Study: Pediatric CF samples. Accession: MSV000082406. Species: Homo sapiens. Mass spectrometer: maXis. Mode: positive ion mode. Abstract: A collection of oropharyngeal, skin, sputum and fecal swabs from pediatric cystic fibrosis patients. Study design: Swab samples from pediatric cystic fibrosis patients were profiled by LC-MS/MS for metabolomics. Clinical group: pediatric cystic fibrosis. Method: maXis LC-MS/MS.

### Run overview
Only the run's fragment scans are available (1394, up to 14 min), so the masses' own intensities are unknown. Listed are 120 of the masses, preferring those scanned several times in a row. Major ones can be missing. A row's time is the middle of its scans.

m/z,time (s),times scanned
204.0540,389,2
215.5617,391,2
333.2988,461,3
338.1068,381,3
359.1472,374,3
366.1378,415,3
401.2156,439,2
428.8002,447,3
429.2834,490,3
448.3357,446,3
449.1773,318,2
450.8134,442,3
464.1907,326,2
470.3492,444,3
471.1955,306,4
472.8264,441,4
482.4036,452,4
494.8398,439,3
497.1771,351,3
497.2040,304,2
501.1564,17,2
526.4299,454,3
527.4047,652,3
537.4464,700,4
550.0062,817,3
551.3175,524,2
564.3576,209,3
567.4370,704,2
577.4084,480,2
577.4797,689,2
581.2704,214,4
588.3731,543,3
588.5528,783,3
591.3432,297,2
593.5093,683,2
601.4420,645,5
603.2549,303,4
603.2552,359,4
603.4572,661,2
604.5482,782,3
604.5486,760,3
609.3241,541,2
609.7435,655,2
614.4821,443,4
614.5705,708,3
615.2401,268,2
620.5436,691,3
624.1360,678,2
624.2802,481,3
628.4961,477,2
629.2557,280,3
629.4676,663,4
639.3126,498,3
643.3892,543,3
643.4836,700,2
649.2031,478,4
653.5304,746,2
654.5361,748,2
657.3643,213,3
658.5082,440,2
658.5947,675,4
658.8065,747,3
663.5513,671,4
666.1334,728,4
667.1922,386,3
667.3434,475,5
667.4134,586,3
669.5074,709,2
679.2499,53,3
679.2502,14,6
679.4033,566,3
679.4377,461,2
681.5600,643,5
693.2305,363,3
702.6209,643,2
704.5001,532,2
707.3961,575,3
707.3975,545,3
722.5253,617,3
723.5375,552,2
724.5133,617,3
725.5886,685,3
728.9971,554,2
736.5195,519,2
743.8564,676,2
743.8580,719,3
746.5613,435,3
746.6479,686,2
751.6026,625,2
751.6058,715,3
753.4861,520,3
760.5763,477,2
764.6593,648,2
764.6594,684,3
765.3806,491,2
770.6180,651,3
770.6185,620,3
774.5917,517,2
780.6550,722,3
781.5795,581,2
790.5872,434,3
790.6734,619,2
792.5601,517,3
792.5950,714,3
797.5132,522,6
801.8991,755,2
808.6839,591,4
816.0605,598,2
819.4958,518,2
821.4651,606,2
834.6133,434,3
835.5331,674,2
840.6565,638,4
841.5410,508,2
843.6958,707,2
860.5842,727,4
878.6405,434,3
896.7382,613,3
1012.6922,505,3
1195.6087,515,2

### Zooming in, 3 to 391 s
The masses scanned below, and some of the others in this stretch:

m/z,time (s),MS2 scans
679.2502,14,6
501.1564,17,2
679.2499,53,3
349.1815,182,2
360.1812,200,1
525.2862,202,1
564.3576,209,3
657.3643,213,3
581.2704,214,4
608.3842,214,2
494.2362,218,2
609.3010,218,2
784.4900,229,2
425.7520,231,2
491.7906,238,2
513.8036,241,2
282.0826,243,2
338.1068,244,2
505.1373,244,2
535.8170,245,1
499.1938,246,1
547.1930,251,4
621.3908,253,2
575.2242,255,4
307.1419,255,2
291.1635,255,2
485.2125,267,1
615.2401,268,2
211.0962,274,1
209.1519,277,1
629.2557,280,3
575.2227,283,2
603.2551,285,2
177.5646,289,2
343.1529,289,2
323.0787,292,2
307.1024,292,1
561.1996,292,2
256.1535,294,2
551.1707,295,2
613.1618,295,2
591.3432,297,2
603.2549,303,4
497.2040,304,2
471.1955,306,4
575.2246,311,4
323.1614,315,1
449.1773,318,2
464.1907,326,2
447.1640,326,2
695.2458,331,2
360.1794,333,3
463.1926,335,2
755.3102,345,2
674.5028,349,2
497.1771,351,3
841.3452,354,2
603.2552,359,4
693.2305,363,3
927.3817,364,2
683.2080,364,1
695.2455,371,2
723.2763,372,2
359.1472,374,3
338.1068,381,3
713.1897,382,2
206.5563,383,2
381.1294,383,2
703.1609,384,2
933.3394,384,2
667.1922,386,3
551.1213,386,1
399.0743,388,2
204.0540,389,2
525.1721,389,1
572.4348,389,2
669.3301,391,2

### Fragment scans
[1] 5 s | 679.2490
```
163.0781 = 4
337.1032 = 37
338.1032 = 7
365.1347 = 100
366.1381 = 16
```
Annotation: C27H43N4O14S+ fits the precursor's mass; [M+H]+ of C27H42N4O14S. Structure not assigned.
Fragment ions:
  m/z 163.0781 C7H15O2S+

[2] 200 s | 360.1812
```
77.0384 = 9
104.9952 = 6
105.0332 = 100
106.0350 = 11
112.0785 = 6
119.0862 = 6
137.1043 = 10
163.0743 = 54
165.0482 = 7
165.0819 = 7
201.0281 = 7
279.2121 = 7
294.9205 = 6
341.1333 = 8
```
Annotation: Ion formula C20H26NO5+; adduct and structure open. A better scan would help confirm this. Estimated probability 0.91.
Fragment ions:
  m/z 77.0384 C6H5+
  m/z 105.0332 C7H5O+
  m/z 119.0862 C9H11+
  m/z 163.0743 C10H11O2+ (C10H15NO3 lost)

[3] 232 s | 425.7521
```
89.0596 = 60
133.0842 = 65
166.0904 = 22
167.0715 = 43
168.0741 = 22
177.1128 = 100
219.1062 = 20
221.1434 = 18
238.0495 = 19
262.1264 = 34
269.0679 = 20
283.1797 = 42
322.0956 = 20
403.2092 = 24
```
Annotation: Small ions: 89.0596 C4H9O2+. Often a marker: 89.0596 (polyethylene glycol unit); isomers are possible.

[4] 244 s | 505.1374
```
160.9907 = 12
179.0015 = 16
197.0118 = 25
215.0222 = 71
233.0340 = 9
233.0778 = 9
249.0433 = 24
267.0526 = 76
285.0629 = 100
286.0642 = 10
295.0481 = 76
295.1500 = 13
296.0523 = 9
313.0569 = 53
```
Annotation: Tentative formulas, best first: C22H25N4O8S+, score 0.09.

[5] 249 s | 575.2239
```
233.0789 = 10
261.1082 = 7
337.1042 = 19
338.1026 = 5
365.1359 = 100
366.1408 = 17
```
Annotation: Likely formula C31H36O9 ([M+Na]+, ion C31H36NaO9+). A better scan would help confirm this. Estimated probability 0.74.
Fragment ions:
  m/z 233.0789 C11H14NaO4+
  m/z 261.1082 C13H18NaO4+
  m/z 337.1042 C18H18NaO5+

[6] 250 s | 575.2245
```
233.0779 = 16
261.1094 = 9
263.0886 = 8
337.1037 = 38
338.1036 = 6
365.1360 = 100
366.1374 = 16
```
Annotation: Likely formula C31H36O9 ([M+Na]+, ion C31H36NaO9+). A better scan would help confirm this. Estimated probability 0.74.
Fragment ions:
  m/z 233.0779 C11H14NaO4+
  m/z 261.1094 C13H18NaO4+
  m/z 263.0886 C12H16NaO5+
  m/z 337.1037 C18H18NaO5+

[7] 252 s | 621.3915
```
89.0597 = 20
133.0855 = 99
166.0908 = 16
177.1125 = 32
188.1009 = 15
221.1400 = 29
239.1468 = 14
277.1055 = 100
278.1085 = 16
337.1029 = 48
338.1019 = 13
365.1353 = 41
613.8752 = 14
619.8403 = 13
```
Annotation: Small ions: 133.0855 C6H13O3+, 89.0597 C4H9O2+. Often a marker: 133.0855 (polyethylene glycol unit), 89.0597 (polyethylene glycol unit); isomers are possible.

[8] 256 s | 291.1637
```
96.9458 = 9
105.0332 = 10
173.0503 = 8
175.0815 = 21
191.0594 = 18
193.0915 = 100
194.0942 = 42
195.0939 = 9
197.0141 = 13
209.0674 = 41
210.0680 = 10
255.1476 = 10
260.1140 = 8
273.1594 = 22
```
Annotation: Unassigned.

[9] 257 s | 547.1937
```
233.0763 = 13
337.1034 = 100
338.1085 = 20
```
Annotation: Tentative formulas, best first: C23H35N2O11S+, score 0.14.

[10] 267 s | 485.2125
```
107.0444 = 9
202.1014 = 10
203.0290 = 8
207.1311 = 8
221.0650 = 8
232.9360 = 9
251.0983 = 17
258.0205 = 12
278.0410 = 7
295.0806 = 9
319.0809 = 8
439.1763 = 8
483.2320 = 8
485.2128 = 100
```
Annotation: Ion formula C25H34NaO8+; adduct and structure open. This ion alone may not settle the call.

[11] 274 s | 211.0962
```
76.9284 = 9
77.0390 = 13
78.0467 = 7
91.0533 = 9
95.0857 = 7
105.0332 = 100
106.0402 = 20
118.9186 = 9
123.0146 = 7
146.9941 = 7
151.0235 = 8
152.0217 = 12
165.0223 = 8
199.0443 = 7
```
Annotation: Ion formula probably C11H15O4+. Estimated probability 0.88.
Fragment ions:
  m/z 77.0390 C6H5+ (C5H10O4 lost)
  m/z 91.0533 C7H7+ (C4H8O4 lost)
  m/z 95.0857 C7H11+ (C4H4O4 lost)
  m/z 105.0332 C7H5O+ (C4H10O3 lost)
  m/z 106.0402 C7H6O+•
Chance of each structure for C11H14O4 [M+H]+:
  2-(2-Hydroxyethoxy)ethyl benzoate, O=C(OCCOCCO)c1ccccc1, p=17%
  dimethyl non-2-en-4-ynedioate, COC(=O)C=CC#CCCCC(=O)OC, p=4%
  (4-ethenoxy-3,5-dimethoxyphenyl)methanol, C=COc1c(OC)cc(CO)cc1OC, p=4%
  not listed, p=75%

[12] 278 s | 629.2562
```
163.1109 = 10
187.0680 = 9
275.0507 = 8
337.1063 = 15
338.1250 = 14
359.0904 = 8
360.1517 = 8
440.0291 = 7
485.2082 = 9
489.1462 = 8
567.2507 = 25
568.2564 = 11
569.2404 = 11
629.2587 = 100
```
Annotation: Ion formula probably C31H42NaO12+. A better scan would help confirm this.

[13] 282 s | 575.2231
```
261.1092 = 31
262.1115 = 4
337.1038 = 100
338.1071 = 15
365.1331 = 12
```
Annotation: Ion formula probably C31H36NaO9+. Estimated probability 0.60.
Fragment ions:
  m/z 261.1092 C13H18NaO4+
  m/z 337.1038 C18H18NaO5+
  m/z 365.1331 C20H22NaO5+

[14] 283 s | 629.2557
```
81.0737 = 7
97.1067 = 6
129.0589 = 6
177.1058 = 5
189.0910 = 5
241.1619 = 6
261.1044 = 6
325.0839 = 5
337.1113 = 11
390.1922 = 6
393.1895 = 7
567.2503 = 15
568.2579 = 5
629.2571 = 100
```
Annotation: Ion formula probably C31H42NaO12+. A better scan would help confirm this.

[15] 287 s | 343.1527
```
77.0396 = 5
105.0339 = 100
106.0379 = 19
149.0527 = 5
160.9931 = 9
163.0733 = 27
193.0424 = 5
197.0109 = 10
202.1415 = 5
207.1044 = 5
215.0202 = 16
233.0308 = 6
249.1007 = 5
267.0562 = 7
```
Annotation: Likely Di(propylene glycol) dibenzoate, CC(COCC(C)OC(=O)c1ccccc1)OC(=O)c1ccccc1 or a close isomer (C20H22O5, [M+H]+). Estimated probability 0.74. Likely class: Benzene and substituted derivatives.
Fragment ions:
  m/z 105.0339 C7H5O+
Chance of each structure for C20H22O5 [M+H]+:
  Di(propylene glycol) dibenzoate, CC(COCC(C)OC(=O)c1ccccc1)OC(=O)c1ccccc1, p=43%
  2-(2-benzoyloxypropoxy)propyl benzoate, CC(COC(=O)c1ccccc1)OCC(C)OC(=O)c1ccccc1, p=8%
  not listed, p=49%

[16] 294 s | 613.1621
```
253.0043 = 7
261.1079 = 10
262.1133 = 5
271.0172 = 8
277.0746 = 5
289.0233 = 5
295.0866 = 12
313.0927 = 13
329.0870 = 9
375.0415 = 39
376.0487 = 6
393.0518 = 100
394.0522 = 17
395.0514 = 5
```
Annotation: Tentative formulas, best first: C27H30N2NaO13+, score 0.10.

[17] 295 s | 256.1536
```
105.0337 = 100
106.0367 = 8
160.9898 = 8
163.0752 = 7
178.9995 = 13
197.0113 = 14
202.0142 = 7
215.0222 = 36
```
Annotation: Likely formula C13H18O4 ([M+NH4]+, ion C13H22NO4+). Estimated probability 0.78. Likely class: Benzene and substituted derivatives.
Fragment ions:
  m/z 105.0337 C7H5O+
  m/z 163.0752 C10H11O2+

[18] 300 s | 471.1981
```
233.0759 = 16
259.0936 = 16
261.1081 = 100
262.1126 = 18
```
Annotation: Ion formula probably C24H32NaO8+. A better scan would help confirm this. Estimated probability 0.90.
Fragment ions:
  m/z 259.0936 C13H16NaO4+
  m/z 261.1081 C13H18NaO4+

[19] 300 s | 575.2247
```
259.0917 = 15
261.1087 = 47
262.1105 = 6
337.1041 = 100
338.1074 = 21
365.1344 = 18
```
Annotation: Ion formula probably C31H36NaO9+. Estimated probability 0.60.
Fragment ions:
  m/z 261.1087 C13H18NaO4+
  m/z 337.1041 C18H18NaO5+
  m/z 365.1344 C20H22NaO5+

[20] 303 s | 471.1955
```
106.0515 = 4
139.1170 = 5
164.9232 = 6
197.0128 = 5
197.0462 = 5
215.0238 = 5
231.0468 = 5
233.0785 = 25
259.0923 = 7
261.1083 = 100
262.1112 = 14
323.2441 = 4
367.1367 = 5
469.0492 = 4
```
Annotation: Ion formula probably C24H32NaO8+. A better scan would help confirm this. Estimated probability 0.90.
Fragment ions:
  m/z 231.0468 C7H12NaO7+
  m/z 233.0785 C11H14NaO4+
  m/z 259.0923 C13H16NaO4+
  m/z 261.1083 C13H18NaO4+

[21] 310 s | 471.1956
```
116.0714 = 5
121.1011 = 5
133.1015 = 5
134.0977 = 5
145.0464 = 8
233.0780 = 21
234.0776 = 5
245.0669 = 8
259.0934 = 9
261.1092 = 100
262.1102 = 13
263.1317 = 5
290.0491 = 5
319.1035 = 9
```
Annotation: Ion formula probably C24H32NaO8+. A better scan would help confirm this. Estimated probability 0.86.
Fragment ions:
  m/z 121.1011 C9H13+
  m/z 133.1015 C10H13+
  m/z 145.0464 C4H10NaO4+
  m/z 233.0780 C11H14NaO4+
  m/z 259.0934 C13H16NaO4+
  m/z 261.1092 C13H18NaO4+

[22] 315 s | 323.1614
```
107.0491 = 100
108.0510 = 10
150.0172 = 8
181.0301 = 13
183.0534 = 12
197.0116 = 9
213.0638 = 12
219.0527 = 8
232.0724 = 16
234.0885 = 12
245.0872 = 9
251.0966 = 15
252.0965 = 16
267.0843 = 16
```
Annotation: Ion formula probably C19H24NaO3+. This ion alone may not settle the call. Much of the strong signal is not assigned to this ion.

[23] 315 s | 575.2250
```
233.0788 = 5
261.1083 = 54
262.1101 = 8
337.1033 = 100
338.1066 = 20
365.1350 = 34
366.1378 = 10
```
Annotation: Likely formula C31H36O9 ([M+Na]+, ion C31H36NaO9+). Estimated probability 0.79.
Fragment ions:
  m/z 233.0788 C11H14NaO4+
  m/z 261.1083 C13H18NaO4+
  m/z 337.1033 C18H18NaO5+
  m/z 365.1350 C20H22NaO5+

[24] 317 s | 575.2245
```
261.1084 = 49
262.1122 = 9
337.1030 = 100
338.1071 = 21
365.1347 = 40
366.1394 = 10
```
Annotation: Likely formula C31H36O9 ([M+Na]+, ion C31H36NaO9+). Estimated probability 0.79.
Fragment ions:
  m/z 261.1084 C13H18NaO4+
  m/z 337.1030 C18H18NaO5+
  m/z 365.1347 C20H22NaO5+

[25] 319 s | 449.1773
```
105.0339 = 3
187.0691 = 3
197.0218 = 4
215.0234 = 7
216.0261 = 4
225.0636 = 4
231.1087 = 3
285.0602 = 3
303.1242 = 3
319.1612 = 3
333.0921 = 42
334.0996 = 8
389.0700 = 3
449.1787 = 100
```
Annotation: Ion formula probably C21H30NaO9+. Estimated probability 0.81.
Fragment ions:
  m/z 105.0339 C7H5O+
  m/z 285.0602 C12H13O8+ (C9H17NaO lost)
  m/z 333.0921 C15H18NaO7+ (C6H12O2 lost)
  m/z 334.0996 C15H19NaO7+•
  m/z 449.1787 C21H30NaO9+ precursor

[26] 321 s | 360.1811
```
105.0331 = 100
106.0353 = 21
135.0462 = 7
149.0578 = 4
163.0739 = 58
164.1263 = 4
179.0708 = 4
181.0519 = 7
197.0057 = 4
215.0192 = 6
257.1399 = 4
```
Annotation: Ion formula probably C20H26NO5+. A better scan would help confirm this. Estimated probability 0.83.
Fragment ions:
  m/z 105.0331 C7H5O+
  m/z 163.0739 C10H11O2+ (C10H15NO3 lost)

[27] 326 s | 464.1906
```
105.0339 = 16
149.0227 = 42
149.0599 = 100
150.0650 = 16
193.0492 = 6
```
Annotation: Likely formula C23H26O9 ([M+NH4]+, ion C23H30NO9+). Estimated probability 0.93.
Fragment ions:
  m/z 105.0339 C7H5O+
  m/z 149.0227 C8H5O3+
  m/z 149.0599 C9H9O2+
  m/z 193.0492 C10H9O4+
Chance of each structure for C23H26O9 [M+NH4]+:
  O=C(OCCOCCOC(=O)c1ccccc1C(=O)OCCOCCO)c1ccccc1 (in silico), p=23%
  not listed, p=77%

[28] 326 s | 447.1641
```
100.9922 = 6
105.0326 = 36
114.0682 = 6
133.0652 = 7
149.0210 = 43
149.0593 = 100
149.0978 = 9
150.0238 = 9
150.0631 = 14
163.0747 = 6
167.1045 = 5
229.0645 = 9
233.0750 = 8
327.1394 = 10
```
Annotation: Elutes with scan 27, and together they fit one molecule, C23H26O9, as [M+NH4]+ there and [M+H]+ here. So this ion is probably C23H27O9+.
Fragment ions:
  m/z 105.0326 C7H5O+
  m/z 133.0652 C9H9O+
  m/z 149.0593 C9H9O2+
  m/z 163.0747 C10H11O2+
  m/z 229.0645 C17H9O+

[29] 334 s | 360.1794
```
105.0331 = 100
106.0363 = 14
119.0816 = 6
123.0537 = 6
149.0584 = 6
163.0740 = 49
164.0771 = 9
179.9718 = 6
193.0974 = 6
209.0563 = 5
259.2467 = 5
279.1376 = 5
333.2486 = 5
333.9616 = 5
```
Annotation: Ion formula C20H26NO5+; adduct and structure open. Estimated probability 0.93.
Fragment ions:
  m/z 105.0331 C7H5O+
  m/z 149.0584 C9H9O2+
  m/z 163.0740 C10H11O2+ (C10H15NO3 lost)
  m/z 279.1376 C19H19O2+

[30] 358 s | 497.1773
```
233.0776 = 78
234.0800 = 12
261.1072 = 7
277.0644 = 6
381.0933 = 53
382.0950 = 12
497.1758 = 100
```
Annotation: Likely formula C25H30O9 ([M+Na]+, ion C25H30NaO9+). Estimated probability 0.91.
Fragment ions:
  m/z 233.0776 C11H14NaO4+
  m/z 381.0933 C19H18NaO7+ (C6H12O2 lost)
  m/z 497.1758 C25H30NaO9+ precursor

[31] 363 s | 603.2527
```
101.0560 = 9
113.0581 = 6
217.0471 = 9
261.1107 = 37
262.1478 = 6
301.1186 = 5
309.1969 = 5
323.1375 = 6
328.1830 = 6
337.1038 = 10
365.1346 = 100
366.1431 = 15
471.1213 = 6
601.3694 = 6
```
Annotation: Unassigned.

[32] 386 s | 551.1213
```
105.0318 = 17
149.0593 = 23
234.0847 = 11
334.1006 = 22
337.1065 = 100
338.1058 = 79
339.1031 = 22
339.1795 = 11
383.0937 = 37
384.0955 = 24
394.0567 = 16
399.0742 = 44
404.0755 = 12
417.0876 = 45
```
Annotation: No confident match or formula.

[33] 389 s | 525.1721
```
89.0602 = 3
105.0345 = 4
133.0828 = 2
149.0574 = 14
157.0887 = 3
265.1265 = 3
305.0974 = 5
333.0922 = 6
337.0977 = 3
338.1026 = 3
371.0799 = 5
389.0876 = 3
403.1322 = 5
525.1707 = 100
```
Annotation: Likely formula C26H30O10 ([M+Na]+, ion C26H30NaO10+). This ion alone may not settle the call. Estimated probability 0.87.
Fragment ions:
  m/z 89.0602 C4H9O2+
  m/z 149.0574 C7H10NaO2+
  m/z 265.1265 C11H21O7+
  m/z 305.0974 C14H18NaO6+
  m/z 333.0922 C15H18NaO7+ (C11H12O3 lost)
  m/z 389.0876 C19H17O9+ (C7H13NaO lost)
  m/z 525.1707 C26H30NaO10+ precursor

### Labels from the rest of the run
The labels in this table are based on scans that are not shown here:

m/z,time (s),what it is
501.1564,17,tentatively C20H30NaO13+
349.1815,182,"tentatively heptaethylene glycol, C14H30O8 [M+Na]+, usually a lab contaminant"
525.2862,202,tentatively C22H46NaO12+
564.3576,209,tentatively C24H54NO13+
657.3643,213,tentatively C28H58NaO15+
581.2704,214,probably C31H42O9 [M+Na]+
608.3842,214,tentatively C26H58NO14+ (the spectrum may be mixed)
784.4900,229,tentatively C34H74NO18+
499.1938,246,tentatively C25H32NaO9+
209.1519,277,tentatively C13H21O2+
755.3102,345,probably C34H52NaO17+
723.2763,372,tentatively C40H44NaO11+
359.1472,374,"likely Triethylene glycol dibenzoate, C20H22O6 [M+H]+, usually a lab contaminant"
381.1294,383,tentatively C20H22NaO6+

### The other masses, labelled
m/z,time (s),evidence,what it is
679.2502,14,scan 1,probably C27H42N4O14S [M+H]+
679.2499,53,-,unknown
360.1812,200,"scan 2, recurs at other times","probably C20H26NO5+ (perhaps background, or a peak's tail)"
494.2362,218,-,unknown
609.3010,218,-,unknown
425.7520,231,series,"likely a PEG-type polymer or detergent, in a series 44.026 Da apart in neutral mass"
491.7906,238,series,"likely a PEG-type polymer or detergent, in a series 44.026 Da apart in neutral mass"
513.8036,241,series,"likely a PEG-type polymer or detergent, in a series 44.026 Da apart in neutral mass"
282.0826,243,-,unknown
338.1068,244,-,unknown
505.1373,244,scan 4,unknown
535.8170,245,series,"likely a PEG-type polymer or detergent, in a series 44.026 Da apart in neutral mass"
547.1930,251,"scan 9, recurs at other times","unknown (perhaps background, or a peak's tail)"
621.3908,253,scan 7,unknown
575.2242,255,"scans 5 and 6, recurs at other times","probably C31H36O9 [M+Na]+ (perhaps background, or a peak's tail)"
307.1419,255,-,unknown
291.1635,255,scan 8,unknown
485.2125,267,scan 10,probably C25H34NaO8+
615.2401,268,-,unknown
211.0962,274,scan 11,tentatively C11H15O4+
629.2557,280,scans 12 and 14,tentatively C31H42NaO12+
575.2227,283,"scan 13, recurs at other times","tentatively C31H36NaO9+ (perhaps background, or a peak's tail)"
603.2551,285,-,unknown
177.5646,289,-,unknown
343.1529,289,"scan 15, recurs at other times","likely Di(propylene glycol) dibenzoate or an isomer, C20H22O5 [M+H]+, usually a lab contaminant (perhaps background, or a peak's tail)"
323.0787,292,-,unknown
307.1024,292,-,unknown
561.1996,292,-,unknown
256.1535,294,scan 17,probably C13H18O4 [M+NH4]+
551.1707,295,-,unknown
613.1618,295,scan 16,unknown
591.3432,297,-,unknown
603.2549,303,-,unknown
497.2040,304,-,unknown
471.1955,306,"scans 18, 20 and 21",tentatively C24H32NaO8+
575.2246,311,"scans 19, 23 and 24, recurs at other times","probably C31H36O9 [M+Na]+ (perhaps background, or a peak's tail)"
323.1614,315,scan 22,tentatively C19H24NaO3+ (the spectrum may be mixed)
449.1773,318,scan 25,tentatively C21H30NaO9+
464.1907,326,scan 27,probably C23H26O9 [M+NH4]+
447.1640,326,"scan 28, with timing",probably [M+H]+ of the molecule that gives 464.1907 (C23H26O9)
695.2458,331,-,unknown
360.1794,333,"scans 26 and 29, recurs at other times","tentatively C20H26NO5+ (perhaps background, or a peak's tail)"
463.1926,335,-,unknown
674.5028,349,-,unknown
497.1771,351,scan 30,probably C25H30O9 [M+Na]+
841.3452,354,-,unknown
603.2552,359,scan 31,unknown
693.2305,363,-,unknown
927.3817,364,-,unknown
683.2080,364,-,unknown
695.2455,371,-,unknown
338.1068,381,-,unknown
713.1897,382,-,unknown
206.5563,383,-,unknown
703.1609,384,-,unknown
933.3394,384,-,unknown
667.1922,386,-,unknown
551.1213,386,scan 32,unknown
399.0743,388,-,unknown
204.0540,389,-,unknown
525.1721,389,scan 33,probably C26H30O10 [M+Na]+
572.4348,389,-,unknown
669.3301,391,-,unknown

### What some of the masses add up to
- At 326 s, 2 masses probably come from one molecule, C23H26O9: 464.1907 [M+NH4]+ and 447.1640 [M+H]+.